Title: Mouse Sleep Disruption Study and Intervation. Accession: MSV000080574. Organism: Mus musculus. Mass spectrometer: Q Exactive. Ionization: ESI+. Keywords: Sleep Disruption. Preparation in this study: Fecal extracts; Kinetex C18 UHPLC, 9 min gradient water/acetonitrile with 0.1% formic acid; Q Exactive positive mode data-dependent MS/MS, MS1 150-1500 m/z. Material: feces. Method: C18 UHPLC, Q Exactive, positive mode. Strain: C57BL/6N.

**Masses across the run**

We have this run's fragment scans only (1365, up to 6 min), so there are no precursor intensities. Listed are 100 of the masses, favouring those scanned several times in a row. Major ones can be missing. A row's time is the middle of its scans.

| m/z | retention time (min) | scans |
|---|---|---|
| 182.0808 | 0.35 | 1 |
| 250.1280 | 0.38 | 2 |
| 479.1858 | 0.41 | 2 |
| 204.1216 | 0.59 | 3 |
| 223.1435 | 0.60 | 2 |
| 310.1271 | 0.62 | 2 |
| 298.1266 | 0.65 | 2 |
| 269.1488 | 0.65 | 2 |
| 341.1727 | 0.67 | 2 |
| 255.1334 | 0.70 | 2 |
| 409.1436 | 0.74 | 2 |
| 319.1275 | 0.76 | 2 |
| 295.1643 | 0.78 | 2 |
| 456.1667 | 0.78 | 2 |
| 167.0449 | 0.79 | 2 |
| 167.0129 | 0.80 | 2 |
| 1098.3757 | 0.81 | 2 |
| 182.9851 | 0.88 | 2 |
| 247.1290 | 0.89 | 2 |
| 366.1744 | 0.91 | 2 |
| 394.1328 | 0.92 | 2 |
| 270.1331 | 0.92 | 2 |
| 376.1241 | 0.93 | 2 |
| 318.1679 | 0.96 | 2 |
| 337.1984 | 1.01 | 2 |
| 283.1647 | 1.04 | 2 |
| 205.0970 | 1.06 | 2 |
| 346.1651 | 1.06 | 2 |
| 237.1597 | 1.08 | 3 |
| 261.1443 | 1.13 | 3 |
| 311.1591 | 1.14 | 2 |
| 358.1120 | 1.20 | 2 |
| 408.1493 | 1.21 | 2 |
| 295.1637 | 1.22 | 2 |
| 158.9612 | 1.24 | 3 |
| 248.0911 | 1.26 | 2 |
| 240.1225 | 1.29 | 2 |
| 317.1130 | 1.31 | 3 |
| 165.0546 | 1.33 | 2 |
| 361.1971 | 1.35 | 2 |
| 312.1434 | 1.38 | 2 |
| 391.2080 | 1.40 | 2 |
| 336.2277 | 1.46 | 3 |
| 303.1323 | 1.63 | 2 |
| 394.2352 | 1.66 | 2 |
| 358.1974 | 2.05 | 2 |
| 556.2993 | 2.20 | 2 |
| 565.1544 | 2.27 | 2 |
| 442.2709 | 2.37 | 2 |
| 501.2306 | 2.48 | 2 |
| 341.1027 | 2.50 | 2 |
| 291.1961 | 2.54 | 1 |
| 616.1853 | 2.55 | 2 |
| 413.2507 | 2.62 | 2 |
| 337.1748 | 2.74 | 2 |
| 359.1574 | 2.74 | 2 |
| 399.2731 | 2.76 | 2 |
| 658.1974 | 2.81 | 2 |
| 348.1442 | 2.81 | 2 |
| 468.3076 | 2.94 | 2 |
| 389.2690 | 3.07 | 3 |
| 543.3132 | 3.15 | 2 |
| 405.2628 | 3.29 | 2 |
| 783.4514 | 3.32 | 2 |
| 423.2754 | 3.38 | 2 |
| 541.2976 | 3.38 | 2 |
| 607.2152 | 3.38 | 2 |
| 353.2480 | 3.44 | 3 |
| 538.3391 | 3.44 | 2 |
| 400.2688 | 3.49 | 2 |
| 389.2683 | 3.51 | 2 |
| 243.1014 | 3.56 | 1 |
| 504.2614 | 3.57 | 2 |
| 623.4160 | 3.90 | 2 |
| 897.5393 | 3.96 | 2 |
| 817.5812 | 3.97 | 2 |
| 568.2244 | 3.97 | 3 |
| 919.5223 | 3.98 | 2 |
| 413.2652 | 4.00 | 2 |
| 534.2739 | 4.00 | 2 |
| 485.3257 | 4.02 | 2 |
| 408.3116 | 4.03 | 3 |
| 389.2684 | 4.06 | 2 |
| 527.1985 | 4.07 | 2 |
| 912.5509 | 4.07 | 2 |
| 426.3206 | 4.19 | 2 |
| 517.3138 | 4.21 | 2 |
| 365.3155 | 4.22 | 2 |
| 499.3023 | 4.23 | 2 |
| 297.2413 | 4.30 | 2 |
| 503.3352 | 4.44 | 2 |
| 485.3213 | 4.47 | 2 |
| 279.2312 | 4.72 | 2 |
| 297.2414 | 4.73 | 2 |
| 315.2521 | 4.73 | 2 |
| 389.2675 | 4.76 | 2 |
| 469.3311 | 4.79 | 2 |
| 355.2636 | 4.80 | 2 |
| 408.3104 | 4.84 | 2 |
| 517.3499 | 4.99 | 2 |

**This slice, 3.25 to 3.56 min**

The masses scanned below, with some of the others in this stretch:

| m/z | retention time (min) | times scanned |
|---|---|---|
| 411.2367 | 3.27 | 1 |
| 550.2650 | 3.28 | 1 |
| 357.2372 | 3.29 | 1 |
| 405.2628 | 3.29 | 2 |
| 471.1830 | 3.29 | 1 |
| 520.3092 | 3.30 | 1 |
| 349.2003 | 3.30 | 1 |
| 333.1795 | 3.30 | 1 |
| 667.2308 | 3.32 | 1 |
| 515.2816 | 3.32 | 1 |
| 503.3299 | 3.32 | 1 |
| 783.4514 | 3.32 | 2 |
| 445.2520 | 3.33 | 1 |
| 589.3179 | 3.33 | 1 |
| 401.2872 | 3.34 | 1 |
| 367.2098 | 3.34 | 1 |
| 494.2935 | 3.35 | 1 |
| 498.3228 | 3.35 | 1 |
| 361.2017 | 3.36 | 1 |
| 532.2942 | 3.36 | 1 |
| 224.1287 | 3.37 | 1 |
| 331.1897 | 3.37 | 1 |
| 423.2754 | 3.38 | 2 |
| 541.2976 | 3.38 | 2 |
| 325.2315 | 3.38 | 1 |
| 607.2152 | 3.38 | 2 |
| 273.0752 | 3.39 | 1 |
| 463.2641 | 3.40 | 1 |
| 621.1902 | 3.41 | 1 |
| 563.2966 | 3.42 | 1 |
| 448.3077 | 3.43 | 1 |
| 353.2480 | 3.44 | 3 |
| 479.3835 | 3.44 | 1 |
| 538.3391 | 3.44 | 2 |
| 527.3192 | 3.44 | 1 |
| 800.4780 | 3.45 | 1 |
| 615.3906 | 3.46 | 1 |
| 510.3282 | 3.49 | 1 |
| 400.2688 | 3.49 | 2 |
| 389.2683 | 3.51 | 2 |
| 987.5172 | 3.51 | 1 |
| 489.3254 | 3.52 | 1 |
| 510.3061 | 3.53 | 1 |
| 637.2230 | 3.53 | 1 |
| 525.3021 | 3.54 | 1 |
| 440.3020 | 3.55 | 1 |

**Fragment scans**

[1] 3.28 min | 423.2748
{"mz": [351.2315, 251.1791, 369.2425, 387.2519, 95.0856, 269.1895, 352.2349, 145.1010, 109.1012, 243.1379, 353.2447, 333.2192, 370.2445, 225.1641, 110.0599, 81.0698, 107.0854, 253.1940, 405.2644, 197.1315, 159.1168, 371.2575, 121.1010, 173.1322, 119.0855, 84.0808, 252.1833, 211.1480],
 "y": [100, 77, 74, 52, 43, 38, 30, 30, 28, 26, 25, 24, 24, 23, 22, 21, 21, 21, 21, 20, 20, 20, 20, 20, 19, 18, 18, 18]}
Precursor loses H2O to 405.2644, 3 H2O to 369.2425. Low-mass fragments fit 173.1322 C13H17+, 159.1168 C12H15+, 145.1010 C11H13+, 121.1010 C9H13+, 119.0855 C9H11+, 109.1012 C8H13+, 107.0854 C8H11+, 95.0856 C7H11+, 84.0808 C5H10N+, 81.0698 C6H9+. Often a marker: 84.0808 (lysine or pipecolate immonium); isomers are possible. Candidate ion formulas, none certain: C25H35N4O2+, score 0.36. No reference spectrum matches.

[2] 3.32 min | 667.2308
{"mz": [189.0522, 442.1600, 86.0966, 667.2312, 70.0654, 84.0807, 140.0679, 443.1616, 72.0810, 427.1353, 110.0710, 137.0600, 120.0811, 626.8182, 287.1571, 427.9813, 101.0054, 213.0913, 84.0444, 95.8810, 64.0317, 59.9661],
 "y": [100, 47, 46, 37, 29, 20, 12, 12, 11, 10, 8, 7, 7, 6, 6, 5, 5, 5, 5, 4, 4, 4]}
Low-mass fragments fit 120.0811 C8H10N+, 110.0710 C5H8N3+, 86.0966 C5H12N+, 84.0807 C5H10N+, 72.0810 C4H10N+, 70.0654 C4H8N+. Often a marker: 86.0966 (leucine or isoleucine immonium), 84.0807 (lysine or pipecolate immonium), 70.0654 (proline immonium); isomers are possible. Candidate ion formulas, none certain: C25H39N4O17+, score 0.15. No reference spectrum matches.

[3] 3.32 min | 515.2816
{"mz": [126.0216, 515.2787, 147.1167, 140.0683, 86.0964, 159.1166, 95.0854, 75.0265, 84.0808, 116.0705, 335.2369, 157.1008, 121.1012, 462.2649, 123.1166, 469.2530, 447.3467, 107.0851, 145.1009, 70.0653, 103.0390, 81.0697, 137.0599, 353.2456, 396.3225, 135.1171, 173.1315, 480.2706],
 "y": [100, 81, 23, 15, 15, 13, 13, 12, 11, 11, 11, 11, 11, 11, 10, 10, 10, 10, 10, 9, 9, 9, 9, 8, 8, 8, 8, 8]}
Low-mass fragments fit 159.1166 C12H15+, 157.1008 C12H13+, 147.1167 C11H15+, 145.1009 C11H13+, 135.1171 C10H15+, 123.1166 C9H15+, 121.1012 C9H13+, 116.0705 C5H10NO2+, 107.0851 C8H11+, 103.0390 C4H7O3+, 95.0854 C7H11+, 86.0964 C5H12N+, 84.0808 C5H10N+, 81.0697 C6H9+, 70.0653 C4H8N+. No formula scored well. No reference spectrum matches.

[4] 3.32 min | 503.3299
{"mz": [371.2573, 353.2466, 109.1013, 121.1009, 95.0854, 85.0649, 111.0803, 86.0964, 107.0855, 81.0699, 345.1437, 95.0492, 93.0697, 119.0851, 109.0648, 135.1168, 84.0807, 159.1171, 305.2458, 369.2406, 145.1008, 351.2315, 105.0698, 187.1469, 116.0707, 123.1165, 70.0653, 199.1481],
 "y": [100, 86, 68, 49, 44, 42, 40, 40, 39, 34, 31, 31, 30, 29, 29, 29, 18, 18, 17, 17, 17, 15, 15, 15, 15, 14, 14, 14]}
Low-mass fragments fit 159.1171 C12H15+, 145.1008 C11H13+, 135.1168 C10H15+, 123.1165 C9H15+, 121.1009 C9H13+, 119.0851 C9H11+, 116.0707 C5H10NO2+, 109.1013 C8H13+, 107.0855 C8H11+, 105.0698 C8H9+, 95.0854 C7H11+, 93.0697 C7H9+, 86.0964 C5H12N+, 84.0807 C5H10N+, 81.0699 C6H9+, 70.0653 C4H8N+. Often a marker: 86.0964 (leucine or isoleucine immonium), 84.0807 (lysine or pipecolate immonium); isomers are possible. Candidate ion formulas, none certain: C29H47N2O3S+, score 0.20. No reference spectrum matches.

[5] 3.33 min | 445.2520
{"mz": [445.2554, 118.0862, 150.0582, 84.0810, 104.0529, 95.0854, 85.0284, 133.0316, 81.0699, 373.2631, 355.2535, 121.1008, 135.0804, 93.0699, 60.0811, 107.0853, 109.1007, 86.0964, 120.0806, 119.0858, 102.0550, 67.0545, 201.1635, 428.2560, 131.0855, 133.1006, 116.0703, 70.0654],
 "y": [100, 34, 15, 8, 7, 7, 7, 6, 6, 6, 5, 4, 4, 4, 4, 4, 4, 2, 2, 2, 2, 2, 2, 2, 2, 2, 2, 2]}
Low-mass fragments fit 131.0855 C10H11+, 121.1008 C9H13+, 120.0806 C8H10N+, 119.0858 C9H11+, 118.0862 C5H12NO2+, 109.1007 C8H13+, 107.0853 C8H11+, 102.0550 C4H8NO2+, 95.0854 C7H11+, 93.0699 C7H9+, 86.0964 C5H12N+, 85.0284 C4H5O2+, 84.0810 C5H10N+, 81.0699 C6H9+, 67.0545 C5H7+, 60.0811 C3H10N+. Often a marker: 85.0284 (the acylcarnitine marker), 84.0810 (lysine or pipecolate immonium); isomers are possible. Candidate ion formulas, none certain: C25H37N2O3S+, score 0.36. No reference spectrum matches.

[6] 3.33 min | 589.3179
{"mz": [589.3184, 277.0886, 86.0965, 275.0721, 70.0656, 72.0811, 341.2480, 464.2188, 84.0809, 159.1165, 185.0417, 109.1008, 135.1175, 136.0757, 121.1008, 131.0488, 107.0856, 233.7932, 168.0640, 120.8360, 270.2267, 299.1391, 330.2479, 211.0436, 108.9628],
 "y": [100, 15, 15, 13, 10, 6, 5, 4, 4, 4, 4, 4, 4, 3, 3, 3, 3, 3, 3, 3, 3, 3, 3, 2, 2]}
Low-mass fragments fit 159.1165 C12H15+, 135.1175 C10H15+, 121.1008 C9H13+, 109.1008 C8H13+, 107.0856 C8H11+, 86.0965 C5H12N+, 84.0809 C5H10N+, 72.0811 C4H10N+, 70.0656 C4H8N+. Often a marker: 86.0965 (leucine or isoleucine immonium), 84.0809 (lysine or pipecolate immonium), 70.0656 (proline immonium); isomers are possible. No formula scored well. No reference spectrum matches.

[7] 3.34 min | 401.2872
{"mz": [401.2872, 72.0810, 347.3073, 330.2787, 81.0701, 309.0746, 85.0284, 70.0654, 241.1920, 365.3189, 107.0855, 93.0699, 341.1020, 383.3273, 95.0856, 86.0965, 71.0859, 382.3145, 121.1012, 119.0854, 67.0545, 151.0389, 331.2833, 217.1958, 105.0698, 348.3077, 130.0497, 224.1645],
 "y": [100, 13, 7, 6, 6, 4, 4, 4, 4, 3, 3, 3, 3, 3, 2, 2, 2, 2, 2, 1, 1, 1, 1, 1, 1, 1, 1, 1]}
Low-mass fragments fit 130.0497 C5H8NO3+, 121.1012 C9H13+, 119.0854 C9H11+, 107.0855 C8H11+, 105.0698 C8H9+, 95.0856 C7H11+, 93.0699 C7H9+, 86.0965 C5H12N+, 85.0284 C4H5O2+, 81.0701 C6H9+, 72.0810 C4H10N+, 71.0859 C5H11+, 70.0654 C4H8N+, 67.0545 C5H7+. Often a marker: 86.0965 (leucine or isoleucine immonium), 70.0654 (proline immonium); isomers are possible. No formula scored well. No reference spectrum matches.

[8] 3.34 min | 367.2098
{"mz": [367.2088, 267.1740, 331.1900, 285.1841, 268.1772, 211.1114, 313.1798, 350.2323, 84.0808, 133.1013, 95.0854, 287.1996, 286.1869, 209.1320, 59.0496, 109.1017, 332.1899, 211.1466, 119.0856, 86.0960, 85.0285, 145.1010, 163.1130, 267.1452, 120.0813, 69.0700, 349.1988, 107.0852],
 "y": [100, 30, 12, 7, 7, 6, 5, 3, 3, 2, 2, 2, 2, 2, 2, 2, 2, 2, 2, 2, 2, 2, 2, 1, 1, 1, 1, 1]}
Ion formula probably C20H31O6+. This ion alone may not settle the call.
Assigned peaks:
59.0496 = C3H7O+
69.0700 = C5H9+
85.0285 = C4H5O2+
95.0854 = C7H11+
107.0852 = C8H11+
109.1017 = C8H13+
119.0856 = C9H11+
133.1013 = C10H13+
145.1010 = C11H13+
267.1740 = C19H23O+
285.1841 = C19H25O2+
287.1996 = C19H27O2+ loss of CH4O4
313.1798 = C20H25O3+ loss of 3 H2O
331.1900 = C20H27O4+ loss of 2 H2O
349.1988 = C20H29O5+ loss of H2O
367.2088 = precursor

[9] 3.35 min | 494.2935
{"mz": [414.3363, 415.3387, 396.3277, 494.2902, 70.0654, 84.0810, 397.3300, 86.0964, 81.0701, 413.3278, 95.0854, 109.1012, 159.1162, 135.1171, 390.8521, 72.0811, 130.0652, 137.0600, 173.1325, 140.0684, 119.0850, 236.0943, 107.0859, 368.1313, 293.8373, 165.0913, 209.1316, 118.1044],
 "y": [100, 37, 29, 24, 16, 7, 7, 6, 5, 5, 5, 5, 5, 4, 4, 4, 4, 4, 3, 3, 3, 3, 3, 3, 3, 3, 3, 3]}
C27H44NO5S+; most likely C27H43NO5S as [M+H]+. No structure assigned.
Assigned peaks:
70.0654 = C4H8N+
81.0701 = C6H9+
84.0810 = C5H10N+
86.0964 = C5H12N+
95.0854 = C7H11+
109.1012 = C8H13+
135.1171 = C10H15+
159.1162 = C12H15+
396.3277 = C27H42NO+ loss of H2O4S
414.3363 = C27H44NO2+ loss of SO3
494.2902 = precursor

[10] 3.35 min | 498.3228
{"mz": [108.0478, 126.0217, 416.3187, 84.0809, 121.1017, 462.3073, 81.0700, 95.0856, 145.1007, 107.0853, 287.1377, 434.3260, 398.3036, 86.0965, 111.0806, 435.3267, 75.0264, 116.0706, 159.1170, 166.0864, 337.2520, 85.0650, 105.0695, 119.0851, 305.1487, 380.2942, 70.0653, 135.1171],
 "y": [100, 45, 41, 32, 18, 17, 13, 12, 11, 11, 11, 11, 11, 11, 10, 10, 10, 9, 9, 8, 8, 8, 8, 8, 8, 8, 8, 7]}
Ion formula probably C27H48NO5S+. A better scan would help confirm this.
Ranked candidates for C27H47NO5S [M+H]+:
CC(CCC(=O)NCCS(C)=O)C1CCC2C3C(O)CC4CC(O)CCC4(C)C3CC(O)C12C 11%
CC(CCC(=O)NCCS(C)=O)C1CCC2C3C(O)C(O)C4CC(O)CCC4(C)C3CCC12C (in silico) 7%
not listed 82%
Assigned peaks:
70.0653 = C4H8N+
75.0264 = C3H7S+
81.0700 = C6H9+
84.0809 = C5H10N+
85.0650 = C5H9O+
86.0965 = C5H12N+
95.0856 = C7H11+
105.0695 = C8H9+
107.0853 = C8H11+
108.0478 = C3H10NOS+
111.0806 = C7H11O+
116.0706 = C5H10NO2+
119.0851 = C9H11+
121.1017 = C9H13+
126.0217 = C2H8NO3S+
135.1171 = C10H15+
145.1007 = C11H13+
159.1170 = C12H15+
166.0864 = C9H12NO2+
337.2520 = C24H33O+
380.2942 = C26H38NO+
398.3036 = C26H40NO2+
416.3187 = C23H46NO3S+ loss of C4H2O2
434.3260 = C26H44NO4+ loss of CH4OS

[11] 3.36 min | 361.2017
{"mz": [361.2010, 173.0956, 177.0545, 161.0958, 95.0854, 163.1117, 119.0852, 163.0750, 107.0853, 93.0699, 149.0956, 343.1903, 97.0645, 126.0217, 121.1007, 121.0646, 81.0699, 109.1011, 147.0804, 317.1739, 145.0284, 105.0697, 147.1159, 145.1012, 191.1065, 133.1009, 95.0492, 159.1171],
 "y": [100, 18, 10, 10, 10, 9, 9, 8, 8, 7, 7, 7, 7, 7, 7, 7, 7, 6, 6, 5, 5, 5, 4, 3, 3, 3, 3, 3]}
Precursor loses H2O to 343.1903. Low-mass fragments fit 159.1171 C12H15+, 147.1159 C11H15+, 145.1012 C11H13+, 133.1009 C10H13+, 121.1007 C9H13+, 119.0852 C9H11+, 109.1011 C8H13+, 107.0853 C8H11+, 105.0697 C8H9+, 95.0854 C7H11+, 93.0699 C7H9+, 81.0699 C6H9+. No formula scored well. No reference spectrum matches.

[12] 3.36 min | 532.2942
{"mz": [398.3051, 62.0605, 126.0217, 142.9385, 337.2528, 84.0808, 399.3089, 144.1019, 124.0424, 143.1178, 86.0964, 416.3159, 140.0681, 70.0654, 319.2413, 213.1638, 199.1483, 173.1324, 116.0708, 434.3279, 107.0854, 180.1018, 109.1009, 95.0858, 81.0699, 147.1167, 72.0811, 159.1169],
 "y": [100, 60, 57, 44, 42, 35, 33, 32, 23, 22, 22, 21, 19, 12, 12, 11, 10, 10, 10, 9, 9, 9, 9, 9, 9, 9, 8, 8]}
C26H46NO8S+; most likely C26H45NO8S as [M+H]+. No structure assigned. Likely class: Steroids and steroid derivatives.
Assigned peaks:
62.0605 = C2H8NO+
70.0654 = C4H8N+
72.0811 = C4H10N+
81.0699 = C6H9+
84.0808 = C5H10N+
86.0964 = C5H12N+
95.0858 = C7H11+
107.0854 = C8H11+
109.1009 = C8H13+
116.0708 = C5H10NO2+
124.0424 = C3H10NO2S+
126.0217 = C2H8NO3S+
144.1019 = C7H14NO2+
147.1167 = C11H15+
159.1169 = C12H15+
173.1324 = C13H17+
180.1018 = C10H14NO2+
199.1483 = C15H19+
213.1638 = C16H21+
319.2413 = C24H31+
337.2528 = C24H33O+
434.3279 = C26H44NO4+ loss of H2O4S

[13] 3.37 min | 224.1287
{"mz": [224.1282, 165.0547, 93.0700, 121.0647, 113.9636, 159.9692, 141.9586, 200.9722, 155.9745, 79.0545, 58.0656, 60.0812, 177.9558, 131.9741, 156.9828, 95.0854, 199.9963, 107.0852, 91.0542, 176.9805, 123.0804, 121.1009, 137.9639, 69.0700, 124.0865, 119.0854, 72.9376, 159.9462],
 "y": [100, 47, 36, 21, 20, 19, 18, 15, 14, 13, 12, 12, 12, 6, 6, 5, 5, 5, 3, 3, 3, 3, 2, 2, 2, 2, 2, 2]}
The ion is C12H18NO3+.
Assigned peaks:
58.0656 = C3H8N+
60.0812 = C3H10N+
69.0700 = C5H9+
79.0545 = C6H7+
91.0542 = C7H7+
93.0700 = C7H9+
95.0854 = C7H11+
107.0852 = C8H11+
119.0854 = C9H11+
121.0647 = C8H9O+
121.1009 = C9H13+
123.0804 = C8H11O+
165.0547 = C9H9O3+ loss of C3H9N
224.1282 = precursor

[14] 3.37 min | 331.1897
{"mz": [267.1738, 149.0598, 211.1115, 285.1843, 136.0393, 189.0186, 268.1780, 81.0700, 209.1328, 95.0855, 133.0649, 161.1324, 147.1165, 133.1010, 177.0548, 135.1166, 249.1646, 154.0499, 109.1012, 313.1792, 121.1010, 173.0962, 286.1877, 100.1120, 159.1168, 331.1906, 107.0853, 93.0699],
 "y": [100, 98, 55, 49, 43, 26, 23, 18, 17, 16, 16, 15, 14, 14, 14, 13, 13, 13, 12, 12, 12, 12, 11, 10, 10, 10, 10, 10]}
The ion is C20H27O4+.
Assigned peaks:
81.0700 = C6H9+
93.0699 = C7H9+
95.0855 = C7H11+
107.0853 = C8H11+
109.1012 = C8H13+
121.1010 = C9H13+
133.0649 = C9H9O+
133.1010 = C10H13+
135.1166 = C10H15+
147.1165 = C11H15+
149.0598 = C9H9O2+
159.1168 = C12H15+
161.1324 = C12H17+
173.0962 = C12H13O+
177.0548 = C10H9O3+
209.1328 = C16H17+
211.1115 = C15H15O+
249.1646 = C19H21+
267.1738 = C19H23O+ loss of CH2O2 + H2O
285.1843 = C19H25O2+ loss of CH2O2
313.1792 = C20H25O3+ loss of H2O
331.1906 = precursor

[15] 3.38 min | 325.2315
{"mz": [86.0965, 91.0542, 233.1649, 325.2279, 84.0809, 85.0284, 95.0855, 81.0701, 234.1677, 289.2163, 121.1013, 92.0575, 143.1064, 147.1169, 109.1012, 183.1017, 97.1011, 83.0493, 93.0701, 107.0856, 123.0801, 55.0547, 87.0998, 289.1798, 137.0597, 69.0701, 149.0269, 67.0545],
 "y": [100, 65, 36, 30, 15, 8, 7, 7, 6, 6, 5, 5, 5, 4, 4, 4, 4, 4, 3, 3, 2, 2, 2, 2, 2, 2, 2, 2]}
Low-mass fragments fit 95.0855 C7H11+, 91.0542 C7H7+, 86.0965 C5H12N+, 85.0284 C4H5O2+, 84.0809 C5H10N+, 81.0701 C6H9+. Often a marker: 91.0542 (benzyl or tropylium), 86.0965 (leucine or isoleucine immonium), 84.0809 (lysine or pipecolate immonium); isomers are possible. No formula scored well. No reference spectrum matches.

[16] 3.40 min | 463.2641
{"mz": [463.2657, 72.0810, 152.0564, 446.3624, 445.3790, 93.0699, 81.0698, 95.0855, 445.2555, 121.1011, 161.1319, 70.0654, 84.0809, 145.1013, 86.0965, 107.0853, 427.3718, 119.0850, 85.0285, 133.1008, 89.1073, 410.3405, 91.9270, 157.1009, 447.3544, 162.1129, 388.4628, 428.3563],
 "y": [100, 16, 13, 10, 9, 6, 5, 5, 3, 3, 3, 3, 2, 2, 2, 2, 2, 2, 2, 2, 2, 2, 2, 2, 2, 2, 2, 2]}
Precursor loses H2O to 445.2555. Low-mass fragments fit 162.1129 C7H16NO3+, 161.1319 C12H17+, 157.1009 C12H13+, 145.1013 C11H13+, 133.1008 C10H13+, 121.1011 C9H13+, 119.0850 C9H11+, 107.0853 C8H11+, 95.0855 C7H11+, 93.0699 C7H9+, 89.1073 C4H13N2+, 86.0965 C5H12N+, 85.0285 C4H5O2+, 84.0809 C5H10N+, 81.0698 C6H9+, 72.0810 C4H10N+, 70.0654 C4H8N+. Often a marker: 84.0809 (lysine or pipecolate immonium), 70.0654 (proline immonium); isomers are possible. No formula scored well. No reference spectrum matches.

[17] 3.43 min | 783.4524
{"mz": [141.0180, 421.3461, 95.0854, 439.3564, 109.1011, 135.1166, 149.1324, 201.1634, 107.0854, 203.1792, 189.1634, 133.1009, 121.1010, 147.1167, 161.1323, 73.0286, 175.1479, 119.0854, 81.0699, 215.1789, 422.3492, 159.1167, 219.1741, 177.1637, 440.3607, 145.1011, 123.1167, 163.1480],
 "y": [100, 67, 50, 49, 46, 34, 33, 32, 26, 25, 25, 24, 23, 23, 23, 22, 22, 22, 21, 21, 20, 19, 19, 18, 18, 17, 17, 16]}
C41H67O14+; most likely C41H66O14 as [M+H]+. No structure assigned. Likely class: Prenol lipids.
Assigned peaks:
73.0286 = C3H5O2+
81.0699 = C6H9+
95.0854 = C7H11+
107.0854 = C8H11+
109.1011 = C8H13+
119.0854 = C9H11+
121.1010 = C9H13+
123.1167 = C9H15+
133.1009 = C10H13+
135.1166 = C10H15+
141.0180 = C6H5O4+
145.1011 = C11H13+
147.1167 = C11H15+
149.1324 = C11H17+
159.1167 = C12H15+
161.1323 = C12H17+
163.1480 = C12H19+
175.1479 = C13H19+
177.1637 = C13H21+
189.1634 = C14H21+
201.1634 = C15H21+
203.1792 = C15H23+
215.1789 = C16H23+
219.1741 = C15H23O+
421.3461 = C30H45O+
439.3564 = C30H47O2+

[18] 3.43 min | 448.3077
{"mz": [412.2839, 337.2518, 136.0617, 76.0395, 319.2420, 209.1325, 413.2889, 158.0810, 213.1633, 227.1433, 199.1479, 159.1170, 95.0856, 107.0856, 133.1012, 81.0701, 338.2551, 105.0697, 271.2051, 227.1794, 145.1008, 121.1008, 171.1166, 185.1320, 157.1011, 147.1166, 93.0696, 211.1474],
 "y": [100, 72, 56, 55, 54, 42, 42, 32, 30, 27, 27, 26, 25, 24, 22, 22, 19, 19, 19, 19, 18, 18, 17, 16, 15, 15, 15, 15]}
The ion is C26H42NO5+.
Assigned peaks:
76.0395 = C2H6NO2+
81.0701 = C6H9+
93.0696 = C7H9+
95.0856 = C7H11+
105.0697 = C8H9+
107.0856 = C8H11+
121.1008 = C9H13+
133.1012 = C10H13+
145.1008 = C11H13+
147.1166 = C11H15+
157.1011 = C12H13+
158.0810 = C7H12NO3+
159.1170 = C12H15+
171.1166 = C13H15+
185.1320 = C14H17+
199.1479 = C15H19+
209.1325 = C16H17+
211.1474 = C16H19+
213.1633 = C16H21+
227.1433 = C16H19O+
227.1794 = C17H23+
271.2051 = C19H27O+
319.2420 = C24H31+
337.2518 = C24H33O+
412.2839 = C26H38NO3+ loss of 2 H2O

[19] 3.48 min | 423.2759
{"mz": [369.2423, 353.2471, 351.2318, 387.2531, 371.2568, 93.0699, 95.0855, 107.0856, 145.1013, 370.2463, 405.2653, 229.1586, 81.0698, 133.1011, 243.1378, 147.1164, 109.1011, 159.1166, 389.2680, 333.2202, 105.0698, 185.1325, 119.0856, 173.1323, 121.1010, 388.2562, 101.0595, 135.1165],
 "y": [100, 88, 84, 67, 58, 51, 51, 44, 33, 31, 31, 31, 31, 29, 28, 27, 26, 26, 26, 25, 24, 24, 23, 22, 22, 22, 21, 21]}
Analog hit: 3a,7k-chenodeoxy-cholic-acid | CC(CCC(=O)O)C1CCC2C3C(=O)CC4CC(O)CCC4(C)C3CCC12C | [M+H]+ | delta +31.9898 | +O2. (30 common, 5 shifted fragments) Ion C24H39O6+, neutral C24H38O6. The formula is firmer than the structure.
Assigned peaks:
81.0698 = C6H9+
93.0699 = C7H9+
95.0855 = C7H11+
105.0698 = C8H9+
107.0856 = C8H11+
109.1011 = C8H13+
119.0856 = C9H11+
121.1010 = C9H13+
133.1011 = C10H13+
135.1165 = C10H15+
145.1013 = C11H13+
147.1164 = C11H15+
159.1166 = C12H15+
173.1323 = C13H17+
185.1325 = C14H17+
229.1586 = C16H21O+
351.2318 = C24H31O2+
369.2423 = C24H33O3+ loss of 3 H2O
387.2531 = C24H35O4+ loss of 2 H2O
405.2653 = C24H37O5+ loss of H2O

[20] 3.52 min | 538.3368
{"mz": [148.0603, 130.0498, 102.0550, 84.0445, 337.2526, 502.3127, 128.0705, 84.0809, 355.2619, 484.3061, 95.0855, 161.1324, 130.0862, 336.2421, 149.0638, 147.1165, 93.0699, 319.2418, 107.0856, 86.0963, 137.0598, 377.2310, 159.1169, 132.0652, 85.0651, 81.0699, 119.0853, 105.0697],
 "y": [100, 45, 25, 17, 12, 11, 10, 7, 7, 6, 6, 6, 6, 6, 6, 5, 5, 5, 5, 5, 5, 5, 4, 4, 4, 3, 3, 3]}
C29H48NO8+; most likely C29H47NO8 as [M+H]+. No structure assigned.
Assigned peaks:
84.0445 = C4H6NO+
84.0809 = C5H10N+
86.0963 = C5H12N+
93.0699 = C7H9+
95.0855 = C7H11+
102.0550 = C4H8NO2+
107.0856 = C8H11+
128.0705 = C6H10NO2+
130.0498 = C5H8NO3+
130.0862 = C6H12NO2+
132.0652 = C5H10NO3+
137.0598 = C8H9O2+
147.1165 = C11H15+
148.0603 = C5H10NO4+
159.1169 = C12H15+
161.1324 = C12H17+
355.2619 = C24H35O2+
377.2310 = C22H33O5+
484.3061 = C29H42NO5+ loss of 3 H2O

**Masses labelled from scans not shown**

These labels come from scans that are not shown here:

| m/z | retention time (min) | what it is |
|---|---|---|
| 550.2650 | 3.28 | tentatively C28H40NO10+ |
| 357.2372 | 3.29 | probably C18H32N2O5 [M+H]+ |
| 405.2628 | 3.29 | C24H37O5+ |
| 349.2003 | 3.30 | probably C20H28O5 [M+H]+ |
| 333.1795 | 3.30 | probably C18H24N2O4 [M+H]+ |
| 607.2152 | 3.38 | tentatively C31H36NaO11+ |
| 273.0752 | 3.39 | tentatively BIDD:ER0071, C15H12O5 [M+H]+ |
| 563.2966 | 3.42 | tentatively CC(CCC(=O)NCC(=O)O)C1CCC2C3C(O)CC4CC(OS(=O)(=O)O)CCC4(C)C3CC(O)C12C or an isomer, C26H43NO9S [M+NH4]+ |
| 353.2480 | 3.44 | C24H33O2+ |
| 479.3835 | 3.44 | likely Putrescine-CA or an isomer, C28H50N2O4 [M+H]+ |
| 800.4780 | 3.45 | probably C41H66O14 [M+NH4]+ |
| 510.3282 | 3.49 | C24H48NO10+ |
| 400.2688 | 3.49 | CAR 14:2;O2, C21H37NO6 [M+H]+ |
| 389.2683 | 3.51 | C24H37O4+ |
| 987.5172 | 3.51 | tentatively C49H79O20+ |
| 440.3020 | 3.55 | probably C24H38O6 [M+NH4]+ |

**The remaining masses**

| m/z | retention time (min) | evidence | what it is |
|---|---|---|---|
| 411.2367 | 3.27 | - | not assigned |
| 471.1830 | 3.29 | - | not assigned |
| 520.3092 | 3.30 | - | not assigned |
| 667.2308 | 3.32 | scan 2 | not assigned |
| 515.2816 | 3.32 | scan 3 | not assigned |
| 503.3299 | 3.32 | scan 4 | not assigned |
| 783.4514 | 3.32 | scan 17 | probably C41H66O14 [M+H]+ |
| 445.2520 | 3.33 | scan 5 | not assigned |
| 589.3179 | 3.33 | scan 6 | not assigned |
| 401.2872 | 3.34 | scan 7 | not assigned |
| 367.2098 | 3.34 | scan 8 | tentatively C20H31O6+ |
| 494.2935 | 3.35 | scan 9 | probably C27H43NO5S [M+H]+ |
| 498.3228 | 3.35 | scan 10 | tentatively C27H48NO5S+ |
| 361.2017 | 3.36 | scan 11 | not assigned |
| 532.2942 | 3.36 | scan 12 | probably C26H45NO8S [M+H]+ |
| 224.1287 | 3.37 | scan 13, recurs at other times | C12H18NO3+ (perhaps background, or a peak's tail) |
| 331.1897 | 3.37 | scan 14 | C20H27O4+ |
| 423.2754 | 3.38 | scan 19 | probably C24H38O6 [M+H]+ |
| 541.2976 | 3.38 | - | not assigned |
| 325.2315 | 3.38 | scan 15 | not assigned |
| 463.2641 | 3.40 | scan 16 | not assigned |
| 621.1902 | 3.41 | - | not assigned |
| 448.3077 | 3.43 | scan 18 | C26H42NO5+ |
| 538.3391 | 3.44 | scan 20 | probably C29H47NO8 [M+H]+ |
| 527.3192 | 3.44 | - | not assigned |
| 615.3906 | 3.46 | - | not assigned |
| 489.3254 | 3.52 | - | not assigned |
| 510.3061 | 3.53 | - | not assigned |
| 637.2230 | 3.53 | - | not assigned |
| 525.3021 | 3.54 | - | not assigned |